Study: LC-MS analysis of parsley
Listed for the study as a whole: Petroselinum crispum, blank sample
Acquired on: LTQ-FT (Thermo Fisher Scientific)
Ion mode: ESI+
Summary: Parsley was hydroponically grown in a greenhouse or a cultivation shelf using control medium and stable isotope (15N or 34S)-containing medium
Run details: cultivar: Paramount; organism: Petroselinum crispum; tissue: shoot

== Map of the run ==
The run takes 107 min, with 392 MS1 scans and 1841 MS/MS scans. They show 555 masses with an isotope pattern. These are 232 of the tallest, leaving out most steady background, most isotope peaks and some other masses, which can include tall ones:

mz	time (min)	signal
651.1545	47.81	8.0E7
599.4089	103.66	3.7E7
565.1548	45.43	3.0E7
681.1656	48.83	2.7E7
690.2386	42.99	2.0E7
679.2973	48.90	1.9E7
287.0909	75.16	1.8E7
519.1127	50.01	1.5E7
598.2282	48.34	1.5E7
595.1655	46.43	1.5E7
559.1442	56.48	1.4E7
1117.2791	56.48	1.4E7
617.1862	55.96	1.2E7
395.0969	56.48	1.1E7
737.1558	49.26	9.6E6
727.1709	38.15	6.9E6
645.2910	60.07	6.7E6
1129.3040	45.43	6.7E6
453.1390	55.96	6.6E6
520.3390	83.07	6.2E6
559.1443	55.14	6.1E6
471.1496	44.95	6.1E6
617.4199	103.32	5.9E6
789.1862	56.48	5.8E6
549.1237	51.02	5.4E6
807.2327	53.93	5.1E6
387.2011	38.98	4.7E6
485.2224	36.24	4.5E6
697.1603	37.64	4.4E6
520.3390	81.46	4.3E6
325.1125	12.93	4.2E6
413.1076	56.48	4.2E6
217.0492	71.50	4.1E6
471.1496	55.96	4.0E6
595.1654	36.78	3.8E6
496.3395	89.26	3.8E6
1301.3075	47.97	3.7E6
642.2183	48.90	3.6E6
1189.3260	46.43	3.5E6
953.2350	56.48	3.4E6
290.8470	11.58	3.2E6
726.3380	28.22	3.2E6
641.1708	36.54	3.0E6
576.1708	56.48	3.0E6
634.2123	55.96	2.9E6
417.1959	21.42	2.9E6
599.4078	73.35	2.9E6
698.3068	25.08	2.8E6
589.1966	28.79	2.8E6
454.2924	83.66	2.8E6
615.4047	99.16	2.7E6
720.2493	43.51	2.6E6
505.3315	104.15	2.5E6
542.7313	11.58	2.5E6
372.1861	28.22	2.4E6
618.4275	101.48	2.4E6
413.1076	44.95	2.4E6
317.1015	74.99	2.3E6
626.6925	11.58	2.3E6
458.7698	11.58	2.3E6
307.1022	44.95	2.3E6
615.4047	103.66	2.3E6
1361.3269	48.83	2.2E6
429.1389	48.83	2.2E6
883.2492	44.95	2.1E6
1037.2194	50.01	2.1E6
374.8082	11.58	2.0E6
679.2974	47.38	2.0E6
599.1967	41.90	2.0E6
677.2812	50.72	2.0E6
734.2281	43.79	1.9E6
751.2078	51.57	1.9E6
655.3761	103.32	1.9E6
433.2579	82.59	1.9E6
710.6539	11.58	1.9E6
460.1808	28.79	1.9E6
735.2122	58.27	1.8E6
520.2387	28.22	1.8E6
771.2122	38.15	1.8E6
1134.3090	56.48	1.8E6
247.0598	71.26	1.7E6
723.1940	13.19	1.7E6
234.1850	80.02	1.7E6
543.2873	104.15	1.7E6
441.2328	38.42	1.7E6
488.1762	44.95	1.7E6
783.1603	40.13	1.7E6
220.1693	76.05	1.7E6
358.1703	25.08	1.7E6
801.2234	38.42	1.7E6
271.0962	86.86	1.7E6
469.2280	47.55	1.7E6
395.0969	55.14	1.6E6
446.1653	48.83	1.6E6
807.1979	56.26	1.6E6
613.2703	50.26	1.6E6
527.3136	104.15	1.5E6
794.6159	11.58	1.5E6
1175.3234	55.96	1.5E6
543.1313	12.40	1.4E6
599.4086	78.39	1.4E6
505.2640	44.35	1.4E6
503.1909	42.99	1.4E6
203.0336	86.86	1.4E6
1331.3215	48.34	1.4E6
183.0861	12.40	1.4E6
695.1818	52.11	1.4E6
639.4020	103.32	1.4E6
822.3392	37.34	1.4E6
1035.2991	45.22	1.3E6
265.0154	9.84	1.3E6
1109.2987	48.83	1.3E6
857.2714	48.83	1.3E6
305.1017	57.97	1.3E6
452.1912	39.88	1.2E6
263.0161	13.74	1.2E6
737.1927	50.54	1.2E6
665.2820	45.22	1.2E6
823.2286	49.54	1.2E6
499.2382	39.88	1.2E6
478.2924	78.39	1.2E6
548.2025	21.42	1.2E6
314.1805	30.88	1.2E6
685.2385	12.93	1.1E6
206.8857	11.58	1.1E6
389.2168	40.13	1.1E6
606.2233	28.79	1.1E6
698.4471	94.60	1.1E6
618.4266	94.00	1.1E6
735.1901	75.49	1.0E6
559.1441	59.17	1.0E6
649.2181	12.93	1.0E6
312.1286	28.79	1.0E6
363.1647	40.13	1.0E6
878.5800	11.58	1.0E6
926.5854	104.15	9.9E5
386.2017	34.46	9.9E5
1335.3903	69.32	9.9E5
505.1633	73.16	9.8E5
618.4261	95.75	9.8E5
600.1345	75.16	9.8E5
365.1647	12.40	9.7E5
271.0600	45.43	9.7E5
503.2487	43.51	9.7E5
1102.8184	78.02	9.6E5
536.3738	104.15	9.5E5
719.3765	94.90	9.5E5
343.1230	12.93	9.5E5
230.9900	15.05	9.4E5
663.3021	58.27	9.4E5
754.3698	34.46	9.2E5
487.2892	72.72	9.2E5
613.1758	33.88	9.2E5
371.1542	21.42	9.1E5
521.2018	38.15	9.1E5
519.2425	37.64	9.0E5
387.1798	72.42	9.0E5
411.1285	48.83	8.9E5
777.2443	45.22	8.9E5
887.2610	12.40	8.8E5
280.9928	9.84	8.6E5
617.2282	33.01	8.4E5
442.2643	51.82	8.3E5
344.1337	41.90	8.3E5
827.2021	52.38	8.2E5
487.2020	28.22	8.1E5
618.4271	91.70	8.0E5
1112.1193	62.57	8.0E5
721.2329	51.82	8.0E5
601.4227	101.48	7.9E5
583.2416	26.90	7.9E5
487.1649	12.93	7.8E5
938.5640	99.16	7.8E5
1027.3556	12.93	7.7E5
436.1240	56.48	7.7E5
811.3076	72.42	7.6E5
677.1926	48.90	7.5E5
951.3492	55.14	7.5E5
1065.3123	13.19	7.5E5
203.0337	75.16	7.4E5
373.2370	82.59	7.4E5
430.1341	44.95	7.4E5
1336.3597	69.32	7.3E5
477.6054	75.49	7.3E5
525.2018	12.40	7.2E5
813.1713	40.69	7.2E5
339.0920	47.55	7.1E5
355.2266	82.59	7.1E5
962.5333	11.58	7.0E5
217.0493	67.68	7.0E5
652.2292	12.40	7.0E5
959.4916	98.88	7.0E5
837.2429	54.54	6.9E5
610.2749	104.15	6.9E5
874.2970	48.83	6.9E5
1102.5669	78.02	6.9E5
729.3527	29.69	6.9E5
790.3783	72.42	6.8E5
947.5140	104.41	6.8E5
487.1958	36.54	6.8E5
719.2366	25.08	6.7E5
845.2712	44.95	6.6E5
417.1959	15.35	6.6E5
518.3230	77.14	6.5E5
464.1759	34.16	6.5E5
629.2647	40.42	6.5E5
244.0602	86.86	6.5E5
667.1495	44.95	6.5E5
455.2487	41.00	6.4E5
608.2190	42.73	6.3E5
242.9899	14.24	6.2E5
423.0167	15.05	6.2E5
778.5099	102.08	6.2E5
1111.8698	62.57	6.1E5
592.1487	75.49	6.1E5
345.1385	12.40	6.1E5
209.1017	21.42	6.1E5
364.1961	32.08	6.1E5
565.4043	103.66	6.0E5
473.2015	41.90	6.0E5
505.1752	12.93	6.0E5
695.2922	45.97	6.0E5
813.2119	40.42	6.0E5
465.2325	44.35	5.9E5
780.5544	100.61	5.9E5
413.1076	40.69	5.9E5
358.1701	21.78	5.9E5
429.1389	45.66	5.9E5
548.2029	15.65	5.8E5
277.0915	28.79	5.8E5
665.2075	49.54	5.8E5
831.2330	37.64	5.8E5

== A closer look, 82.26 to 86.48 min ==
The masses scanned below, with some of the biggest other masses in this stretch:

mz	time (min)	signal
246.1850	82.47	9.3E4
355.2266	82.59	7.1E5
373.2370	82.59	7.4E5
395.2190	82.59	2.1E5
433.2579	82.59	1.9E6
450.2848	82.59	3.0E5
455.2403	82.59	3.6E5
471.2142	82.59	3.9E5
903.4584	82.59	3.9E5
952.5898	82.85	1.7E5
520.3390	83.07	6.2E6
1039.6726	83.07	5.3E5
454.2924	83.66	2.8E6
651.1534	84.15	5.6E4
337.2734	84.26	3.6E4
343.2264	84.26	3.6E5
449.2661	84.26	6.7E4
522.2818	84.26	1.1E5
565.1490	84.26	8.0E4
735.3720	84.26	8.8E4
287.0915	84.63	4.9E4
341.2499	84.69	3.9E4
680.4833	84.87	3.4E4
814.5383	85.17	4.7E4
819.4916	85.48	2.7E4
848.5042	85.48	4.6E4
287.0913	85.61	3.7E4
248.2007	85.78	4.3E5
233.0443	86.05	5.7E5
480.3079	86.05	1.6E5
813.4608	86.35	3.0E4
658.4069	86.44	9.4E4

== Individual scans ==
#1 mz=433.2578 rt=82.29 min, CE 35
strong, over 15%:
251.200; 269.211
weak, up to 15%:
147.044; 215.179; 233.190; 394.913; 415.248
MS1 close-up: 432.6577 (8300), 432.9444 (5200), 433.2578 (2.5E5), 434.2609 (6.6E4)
Ion formula C25H37O6+; adduct and structure open. Estimated probability 0.97.
Annotated peaks: 215.179 C16H23+; 233.190 C16H25O+; 251.200 C16H27O2+; 269.211 C16H29O3+; 415.248 C25H35O5+ (H2O lost)

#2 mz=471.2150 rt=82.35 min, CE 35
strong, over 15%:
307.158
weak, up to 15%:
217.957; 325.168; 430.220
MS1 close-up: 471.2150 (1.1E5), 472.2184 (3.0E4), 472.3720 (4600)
Comes out with scan 1, and together they fit one molecule, C25H36O6, as [M+H]+ there and [M+K]+ here. That would make the ion C25H36KO6+.

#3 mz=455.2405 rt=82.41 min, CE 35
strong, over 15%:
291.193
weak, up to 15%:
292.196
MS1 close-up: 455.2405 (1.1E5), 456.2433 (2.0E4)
Elutes with scan 1, and together they fit one molecule, C25H36O6, as [M+H]+ there and [M+Na]+ here. The ion is then C25H36NaO6+.
Annotated peaks: 291.193 C16H28NaO3+

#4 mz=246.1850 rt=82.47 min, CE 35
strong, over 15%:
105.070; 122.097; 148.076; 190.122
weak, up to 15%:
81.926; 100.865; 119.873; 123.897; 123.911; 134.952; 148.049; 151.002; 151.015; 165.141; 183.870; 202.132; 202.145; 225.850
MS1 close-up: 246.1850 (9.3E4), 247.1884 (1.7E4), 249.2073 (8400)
Likely formula C16H23NO ([M+H]+, ion C16H24NO+). Estimated probability 0.81.
Annotated peaks: 105.070 C8H9+; 122.097 C8H12N+; 148.076 C9H10NO+ (C7H14 lost); 190.122 C12H16NO+ (C4H8 lost)
Structure candidates for C16H25NO2 [M+H-H2O]+, most likely first: CCCCCC(O)CC(=O)NCCc1ccccc1 (in silico) (0.11); something else (0.89)

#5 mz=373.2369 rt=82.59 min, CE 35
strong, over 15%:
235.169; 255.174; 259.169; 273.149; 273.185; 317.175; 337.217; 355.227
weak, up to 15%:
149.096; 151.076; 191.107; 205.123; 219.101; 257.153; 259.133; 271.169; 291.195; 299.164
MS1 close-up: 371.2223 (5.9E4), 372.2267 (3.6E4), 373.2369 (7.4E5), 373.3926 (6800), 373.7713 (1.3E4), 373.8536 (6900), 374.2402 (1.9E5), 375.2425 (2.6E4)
Ion formula C23H33O4+; adduct and structure open. Estimated probability 1.00.
Annotated peaks: 149.096 C10H13O+; 151.076 C9H11O2+; 191.107 C12H15O2+; 219.101 C13H15O3+; 235.169 C15H23O2+; 255.174 C18H23O+; 259.133 C16H19O3+; 259.169 C17H23O2+; 271.169 C18H23O2+; 273.149 C17H21O3+; 273.185 C18H25O2+; 291.195 C18H27O3+ (C5H6O lost); 299.164 C19H23O3+ (C4H10O lost); 317.175 C19H25O4+ (C4H8 lost); 337.217 C23H29O2+ (2 H2O lost); 355.227 C23H31O3+ (H2O lost)

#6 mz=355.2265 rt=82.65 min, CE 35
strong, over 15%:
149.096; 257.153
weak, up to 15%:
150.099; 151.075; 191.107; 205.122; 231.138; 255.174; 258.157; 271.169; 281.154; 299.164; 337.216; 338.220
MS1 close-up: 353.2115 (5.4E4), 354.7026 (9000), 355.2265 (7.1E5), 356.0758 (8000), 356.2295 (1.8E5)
Elutes with scan 5, and together they fit one molecule, C23H32O4, as [M+H]+ there and [M+H-H2O]+ here. The ion is then C23H31O3+.
Annotated peaks: 149.096 C10H13O+; 191.107 C12H15O2+; 205.122 C13H17O2+; 257.153 C17H21O2+ (C6H10O lost); 299.164 C19H23O3+ (C4H8 lost); 337.216 C23H29O2+ (H2O lost)

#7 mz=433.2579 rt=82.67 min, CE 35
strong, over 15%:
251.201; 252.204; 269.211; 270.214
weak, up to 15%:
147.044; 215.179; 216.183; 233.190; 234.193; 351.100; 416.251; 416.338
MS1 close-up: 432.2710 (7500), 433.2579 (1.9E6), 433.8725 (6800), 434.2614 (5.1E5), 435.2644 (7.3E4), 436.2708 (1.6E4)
This mass peaks at the same time as that of scan 3, and together they fit one molecule, C25H36O6, as [M+Na]+ there and [M+H]+ here. So this ion is probably C25H37O6+.

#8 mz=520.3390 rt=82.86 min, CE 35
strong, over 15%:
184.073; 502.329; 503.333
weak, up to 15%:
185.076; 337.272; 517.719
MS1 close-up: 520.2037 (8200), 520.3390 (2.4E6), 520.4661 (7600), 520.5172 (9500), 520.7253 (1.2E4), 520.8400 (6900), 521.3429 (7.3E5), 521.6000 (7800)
Likely formula C26H50NO7P ([M+H]+, ion C26H51NO7P+). Estimated probability 0.94. Class: Glycerophospholipids.
Annotated peaks: 184.073 C5H15NO4P+; 502.329 C26H49NO6P+ (H2O lost)

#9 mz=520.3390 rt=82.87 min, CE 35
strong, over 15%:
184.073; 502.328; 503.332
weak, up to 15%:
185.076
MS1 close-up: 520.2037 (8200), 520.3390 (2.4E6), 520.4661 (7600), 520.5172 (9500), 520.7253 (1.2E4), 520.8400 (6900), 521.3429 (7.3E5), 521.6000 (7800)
Likely formula C26H50NO7P ([M+H]+, ion C26H51NO7P+). Estimated probability 0.94.
Annotated peaks: 184.073 C5H15NO4P+; 502.328 C26H49NO6P+ (H2O lost)

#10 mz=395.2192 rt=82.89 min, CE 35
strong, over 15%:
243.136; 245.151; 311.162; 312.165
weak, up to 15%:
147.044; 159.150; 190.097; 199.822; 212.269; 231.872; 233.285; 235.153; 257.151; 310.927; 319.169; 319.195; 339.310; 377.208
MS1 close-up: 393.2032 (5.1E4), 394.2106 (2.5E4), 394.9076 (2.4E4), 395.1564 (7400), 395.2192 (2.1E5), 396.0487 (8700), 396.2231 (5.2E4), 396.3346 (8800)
This mass peaks at the same time as that of scan 5, and the two masses fit one molecule, C23H32O4, as [M+H]+ there and [M+Na]+ here. So this ion is probably C23H32NaO4+.
Annotated peaks: 147.044 C9H7O2+; 243.136 C14H20NaO2+; 245.151 C14H22NaO2+; 257.151 C15H22NaO2+; 311.162 C18H24NaO3+ (C5H8O lost); 377.208 C23H30NaO3+ (H2O lost)

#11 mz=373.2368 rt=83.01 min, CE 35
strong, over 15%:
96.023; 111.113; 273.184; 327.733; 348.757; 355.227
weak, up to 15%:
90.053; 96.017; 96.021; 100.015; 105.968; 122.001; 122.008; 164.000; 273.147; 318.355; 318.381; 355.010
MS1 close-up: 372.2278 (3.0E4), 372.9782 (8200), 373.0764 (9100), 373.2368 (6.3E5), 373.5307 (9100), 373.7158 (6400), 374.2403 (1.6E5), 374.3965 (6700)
Best ion formula, uncertain: C23H33O4+.

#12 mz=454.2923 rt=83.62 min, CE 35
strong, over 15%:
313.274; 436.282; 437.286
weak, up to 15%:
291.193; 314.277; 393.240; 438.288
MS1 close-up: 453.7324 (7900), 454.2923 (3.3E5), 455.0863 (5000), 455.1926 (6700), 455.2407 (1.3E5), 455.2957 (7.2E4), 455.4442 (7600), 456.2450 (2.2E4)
Fragments are those of a lysophosphatidylethanolamine. Mass fits LPE 16:0, C21H44NO7P, as [M+H]+. The spectrum gives chain length, not branching or attachment site.
Annotated peaks: 313.274 C19H37O3+; 393.240 C19H38O6P+ (C2H7NO lost); 436.282 C21H43NO6P+ (H2O lost)

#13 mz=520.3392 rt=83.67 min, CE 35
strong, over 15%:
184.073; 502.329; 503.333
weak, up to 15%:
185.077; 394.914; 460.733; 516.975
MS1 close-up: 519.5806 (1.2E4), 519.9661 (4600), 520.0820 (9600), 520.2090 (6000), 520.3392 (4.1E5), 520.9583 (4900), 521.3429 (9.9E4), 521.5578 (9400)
Likely the lipid LPC 18:2 (C26H50NO7P, [M+H]+). Estimated probability 0.83.
Annotated peaks: 184.073 C5H15NO4P+; 502.329 C26H49NO6P+ (H2O lost)

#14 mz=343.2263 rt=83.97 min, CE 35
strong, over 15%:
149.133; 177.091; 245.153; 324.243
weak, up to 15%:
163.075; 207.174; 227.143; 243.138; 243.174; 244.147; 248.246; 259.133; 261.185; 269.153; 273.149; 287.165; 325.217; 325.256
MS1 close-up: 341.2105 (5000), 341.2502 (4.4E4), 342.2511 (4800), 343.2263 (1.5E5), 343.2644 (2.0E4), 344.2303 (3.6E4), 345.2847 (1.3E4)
Ion formula C22H31O3+; adduct and structure open. Estimated probability 1.00.
Annotated peaks: 149.133 C11H17+; 163.075 C10H11O2+; 177.091 C11H13O2+; 207.174 C14H23O+; 227.143 C16H19O+; 243.138 C16H19O2+; 243.174 C17H23O+; 245.153 C16H21O2+ (C6H10O lost); 259.133 C16H19O3+ (C6H12 lost); 261.185 C17H25O2+ (C5H6O lost); 269.153 C18H21O2+ (C4H10O lost); 287.165 C18H23O3+ (C4H8 lost); 325.217 C22H29O2+ (H2O lost)

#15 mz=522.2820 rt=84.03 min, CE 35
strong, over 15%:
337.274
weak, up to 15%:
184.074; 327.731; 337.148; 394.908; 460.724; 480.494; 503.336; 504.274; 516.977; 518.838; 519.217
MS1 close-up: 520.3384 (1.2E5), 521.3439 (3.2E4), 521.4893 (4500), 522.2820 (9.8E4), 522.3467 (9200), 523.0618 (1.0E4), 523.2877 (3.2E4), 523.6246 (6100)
Tentatively the lipid LPS 18:2 (C24H44NO9P, [M+H]+). This spectrum alone may not be enough to confirm it. Estimated probability 0.59.
Annotated peaks: 184.074 C5H15NO4P+; 337.274 C21H37O3+

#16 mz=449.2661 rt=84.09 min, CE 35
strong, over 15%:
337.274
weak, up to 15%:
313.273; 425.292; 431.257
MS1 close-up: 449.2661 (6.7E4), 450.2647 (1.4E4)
Likely formula C22H41O7P ([M+H]+, ion C22H42O7P+). Estimated probability 0.95. Class: Glycerophospholipids.
Annotated peaks: 313.273 C19H37O3+; 337.274 C21H37O3+; 431.257 C22H40O6P+ (H2O lost)
Structure candidates for C22H41O7P [M+H]+, most likely first: CCCCCC=CCC=CCCCCCCCC(=O)OCC(O)COP(=O)(O)OC (0.51); CCCCCC=CCC=CCCCCCCCC(=O)OC(CO)COP(=O)(O)OC (in silico) (0.06); something else (0.43)

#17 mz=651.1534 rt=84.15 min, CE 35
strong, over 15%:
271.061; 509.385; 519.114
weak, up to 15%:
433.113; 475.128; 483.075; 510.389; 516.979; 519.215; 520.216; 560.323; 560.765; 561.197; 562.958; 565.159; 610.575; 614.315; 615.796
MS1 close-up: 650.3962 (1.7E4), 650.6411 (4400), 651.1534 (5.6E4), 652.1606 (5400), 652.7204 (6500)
Best ion formula, uncertain: C29H31O17+. This scan alone may not settle the call. Estimated probability 0.79.
Annotated peaks: 271.061 C15H11O5+; 433.113 C21H21O10+; 483.075 C20H19O14+; 519.114 C24H23O13+
Structure candidates, most likely first: O=C(O)CC(=O)OCC1OC(Oc2cc3c(O)cc(O)cc3[o+]c2-c2ccc(O)cc2)C(OC2OCC(O)C(O)C2O)C(O)C1O as [M]+ (0.11); Malonylapiin, O=C(O)CC(=O)OCC1OC(Oc2cc(O)c3c(=O)cc(-c4ccc(O)cc4)oc3c2)C(OC2OCC(O)(CO)C2O)C(O)C1O as [M+H]+ (0.04); something else (0.85)

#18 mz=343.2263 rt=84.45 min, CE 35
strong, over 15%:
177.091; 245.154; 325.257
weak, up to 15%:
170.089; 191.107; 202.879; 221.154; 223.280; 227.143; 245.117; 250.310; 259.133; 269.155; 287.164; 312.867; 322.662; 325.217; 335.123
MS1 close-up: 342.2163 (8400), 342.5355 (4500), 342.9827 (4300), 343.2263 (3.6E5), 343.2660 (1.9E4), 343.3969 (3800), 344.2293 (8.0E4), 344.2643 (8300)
Likely formula C22H30O3 ([M+H]+, ion C22H31O3+). Estimated probability 0.83.
Annotated peaks: 177.091 C11H13O2+; 221.154 C14H21O2+; 227.143 C16H19O+; 245.154 C16H21O2+ (C6H10O lost); 259.133 C16H19O3+ (C6H12 lost); 287.164 C18H23O3+ (C4H8 lost); 325.217 C22H29O2+ (H2O lost)

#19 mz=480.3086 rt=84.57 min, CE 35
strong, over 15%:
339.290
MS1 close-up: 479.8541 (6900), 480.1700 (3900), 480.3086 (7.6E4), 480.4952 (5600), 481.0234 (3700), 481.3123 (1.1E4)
Ion formula C23H47NO7P+; adduct and structure open. Estimated probability 0.98.
Annotated peaks: 339.290 C21H39O3+

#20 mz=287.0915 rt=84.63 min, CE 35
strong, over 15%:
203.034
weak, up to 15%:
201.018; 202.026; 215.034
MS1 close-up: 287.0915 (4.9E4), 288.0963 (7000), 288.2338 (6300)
Likely formula C16H14O5 ([M+H]+, ion C16H15O5+). Estimated probability 0.94.
Annotated peaks: 203.034 C11H7O4+ (C5H8O lost)
Structure candidates for C16H14O5 [M+H]+, most likely first: Pabulenol, C=C(C)C(O)COc1c2ccoc2cc2oc(=O)ccc12 (0.09); Oxypeucedanin, CC1(C)OC1COc1c2ccoc2cc2oc(=O)ccc12 (0.09); something else (0.82)

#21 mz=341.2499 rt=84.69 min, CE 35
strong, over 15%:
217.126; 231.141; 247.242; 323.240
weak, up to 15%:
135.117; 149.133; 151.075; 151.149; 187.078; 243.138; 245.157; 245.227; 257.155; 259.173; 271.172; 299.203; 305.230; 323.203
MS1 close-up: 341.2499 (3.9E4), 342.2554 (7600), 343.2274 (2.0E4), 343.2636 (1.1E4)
Ranked ion formulas (unconfirmed): C20H37O2S+, score 0.22. Mass differences fit H2O to 323.240.

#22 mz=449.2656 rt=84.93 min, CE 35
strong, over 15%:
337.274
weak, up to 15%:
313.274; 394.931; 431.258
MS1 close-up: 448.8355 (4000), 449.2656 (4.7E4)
Likely formula C22H41O7P ([M+H]+, ion C22H42O7P+). Estimated probability 0.95. Class: Glycerophospholipids.
Annotated peaks: 313.274 C19H37O3+; 337.274 C21H37O3+; 431.258 C22H40O6P+ (H2O lost)
Structure candidates for C22H41O7P [M+H]+, most likely first: CCCCCC=CCC=CCCCCCCCC(=O)OCC(O)COP(=O)(O)OC (0.51); CCCCCC=CCC=CCCCCCCCC(=O)OC(CO)COP(=O)(O)OC (in silico) (0.06); something else (0.43)

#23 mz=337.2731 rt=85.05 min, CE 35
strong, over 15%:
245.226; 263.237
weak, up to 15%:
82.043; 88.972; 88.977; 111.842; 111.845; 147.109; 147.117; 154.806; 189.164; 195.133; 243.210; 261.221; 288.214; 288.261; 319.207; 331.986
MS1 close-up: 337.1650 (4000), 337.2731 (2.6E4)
This mass peaks at the same time as that of scan 15, whose fragments include this mass, so it may be a piece formed before the scan. From this scan alone: Ion formula C21H37O3+; adduct and structure open. Estimated probability 0.95. Class: Fatty Acyls.
Annotated peaks: 147.117 C11H15+; 189.164 C14H21+; 243.210 C18H27+; 245.226 C18H29+ (C3H8O3 lost); 261.221 C18H29O+ (C3H8O2 lost); 263.237 C18H31O+ (C3H6O2 lost)

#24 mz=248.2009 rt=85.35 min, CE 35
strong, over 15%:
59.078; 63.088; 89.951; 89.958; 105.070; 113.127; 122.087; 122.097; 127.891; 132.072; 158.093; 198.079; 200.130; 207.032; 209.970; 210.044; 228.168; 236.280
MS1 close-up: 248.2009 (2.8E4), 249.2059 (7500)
Best ion formula, uncertain: C16H26NO+. Much of the strong signal is not assigned to this ion.

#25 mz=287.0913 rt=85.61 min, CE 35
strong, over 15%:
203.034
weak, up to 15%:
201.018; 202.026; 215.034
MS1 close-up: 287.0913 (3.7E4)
Likely formula C16H14O5 ([M+H]+, ion C16H15O5+). Estimated probability 0.94. Class: Coumarins and derivatives.
Annotated peaks: 203.034 C11H7O4+ (C5H8O lost)
Structure candidates for C16H14O5 [M+H]+, most likely first: Pabulenol, C=C(C)C(O)COc1c2ccoc2cc2oc(=O)ccc12 (0.09); Oxypeucedanin, CC1(C)OC1COc1c2ccoc2cc2oc(=O)ccc12 (0.09); something else (0.82)

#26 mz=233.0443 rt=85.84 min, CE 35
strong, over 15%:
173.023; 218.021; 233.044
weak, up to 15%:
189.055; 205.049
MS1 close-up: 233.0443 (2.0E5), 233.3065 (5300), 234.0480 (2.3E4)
Ion formula C12H9O5+; adduct and structure open. Estimated probability 1.00. Class: Coumarins and derivatives.
Annotated peaks: 189.055 C11H9O3+ (CO2 lost); 205.049 C11H9O4+ (CO lost); 218.021 C11H6O5+•; 233.044 C12H9O5+ precursor

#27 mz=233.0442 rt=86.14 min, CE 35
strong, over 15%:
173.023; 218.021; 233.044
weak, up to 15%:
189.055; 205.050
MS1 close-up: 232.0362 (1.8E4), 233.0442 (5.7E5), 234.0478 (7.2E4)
Ion formula C12H9O5+; adduct and structure open. Estimated probability 1.00. Class: Coumarins and derivatives.
Annotated peaks: 205.050 C11H9O4+ (CO lost); 218.021 C11H6O5+•; 233.044 C12H9O5+ precursor

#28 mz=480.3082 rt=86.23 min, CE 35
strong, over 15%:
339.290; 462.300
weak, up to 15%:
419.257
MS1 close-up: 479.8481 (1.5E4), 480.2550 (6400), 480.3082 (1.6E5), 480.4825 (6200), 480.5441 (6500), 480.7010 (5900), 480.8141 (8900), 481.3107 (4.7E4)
Lipid: LPE 18:1 (C23H46NO7P, [M+H]+).
Annotated peaks: 339.290 C21H39O3+; 419.257 C21H40O6P+ (C2H7NO lost); 462.300 C23H45NO6P+ (H2O lost)

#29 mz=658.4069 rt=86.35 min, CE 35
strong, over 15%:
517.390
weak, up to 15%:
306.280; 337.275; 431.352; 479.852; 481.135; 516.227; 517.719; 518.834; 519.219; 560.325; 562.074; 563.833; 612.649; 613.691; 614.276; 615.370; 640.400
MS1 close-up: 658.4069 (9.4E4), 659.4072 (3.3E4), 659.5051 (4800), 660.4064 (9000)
Ranked ion formulas (unconfirmed): C34H61NO9P+, score 0.80; C41H56NO6+, score 0.17. Top candidate: [M+H]+ of C34H60NO9P. If C34H61NO9P+: assigned product ions: 640.400 C34H59NO8P+, 517.390 C32H53O5+, 431.352 C28H47O3+, 337.275 C21H37O3+. Mass differences fit C2H8NO4P to 517.390.

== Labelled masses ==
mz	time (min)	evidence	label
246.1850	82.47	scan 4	probably C16H23NO [M+H]+
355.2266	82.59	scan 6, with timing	probably [M+H-H2O]+ of the molecule that gives 373.2370 (C23H32O4)
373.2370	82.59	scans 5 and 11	C23H33O4+, which with 395.2190 and 355.2266 fits [M+H]+ of C23H32O4
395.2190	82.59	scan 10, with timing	probably [M+Na]+ of the molecule that gives 373.2370 (C23H32O4)
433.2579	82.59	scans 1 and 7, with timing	probably [M+H]+ of the molecule that gives 455.2403 (C25H36O6)
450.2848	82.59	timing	probably [M+NH4]+ of the molecule that gives 455.2403 (C25H36O6)
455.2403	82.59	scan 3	probably C25H36O6 [M+Na]+
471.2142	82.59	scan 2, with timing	probably [M+K]+ of the molecule that gives 455.2403 (C25H36O6)
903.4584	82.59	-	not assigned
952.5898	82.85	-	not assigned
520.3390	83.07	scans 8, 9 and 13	likely LPC 18:2, C26H50NO7P [M+H]+
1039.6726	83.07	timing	probably [2M+H]+ of the molecule that gives 520.3390 (likely LPC 18:2)
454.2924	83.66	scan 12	LPE 16:0, C21H44NO7P [M+H]+
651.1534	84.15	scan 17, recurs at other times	tentatively C29H31O17+ (perhaps background, or a peak's tail)
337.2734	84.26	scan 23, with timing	C21H37O3+, probably an in-source fragment of the molecule that gives 522.2818 (tentatively LPS 18:2)
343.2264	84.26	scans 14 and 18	probably C22H30O3 [M+H]+
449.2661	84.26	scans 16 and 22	probably C22H41O7P [M+H]+
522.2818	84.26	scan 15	tentatively LPS 18:2, C24H44NO9P [M+H]+
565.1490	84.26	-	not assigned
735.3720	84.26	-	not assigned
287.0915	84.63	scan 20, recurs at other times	probably C16H14O5 [M+H]+ (perhaps background, or a peak's tail)
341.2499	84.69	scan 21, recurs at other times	not assigned (perhaps background, or a peak's tail)
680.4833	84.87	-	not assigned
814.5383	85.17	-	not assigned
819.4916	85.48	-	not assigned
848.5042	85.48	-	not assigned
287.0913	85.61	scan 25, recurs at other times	probably C16H14O5 [M+H]+ (perhaps background, or a peak's tail)
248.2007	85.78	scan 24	tentatively C16H26NO+ (the spectrum may be mixed)
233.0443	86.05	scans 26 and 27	C12H9O5+
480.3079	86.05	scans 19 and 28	LPE 18:1, C23H46NO7P [M+H]+
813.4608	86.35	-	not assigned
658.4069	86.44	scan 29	not assigned

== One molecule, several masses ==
- At 82.59 min, 4 masses probably come from one molecule, C25H36O6: 455.2403 [M+Na]+, 433.2579 [M+H]+, 450.2848 [M+NH4]+ and 471.2142 [M+K]+.
- At 82.59 min, 3 masses probably come from one molecule, C23H32O4: 373.2370 [M+H]+, 395.2190 [M+Na]+ and 355.2266 [M+H-H2O]+.
- At 83.07 min, 2 masses probably come from one molecule, likely LPC 18:2 (C26H50NO7P): 520.3390 [M+H]+ and 1039.6726 [2M+H]+.
- At 84.26 min, 2 masses probably come from one molecule, tentatively LPS 18:2 (C24H44NO9P): 522.2818 [M+H]+ and 337.2734 fragment.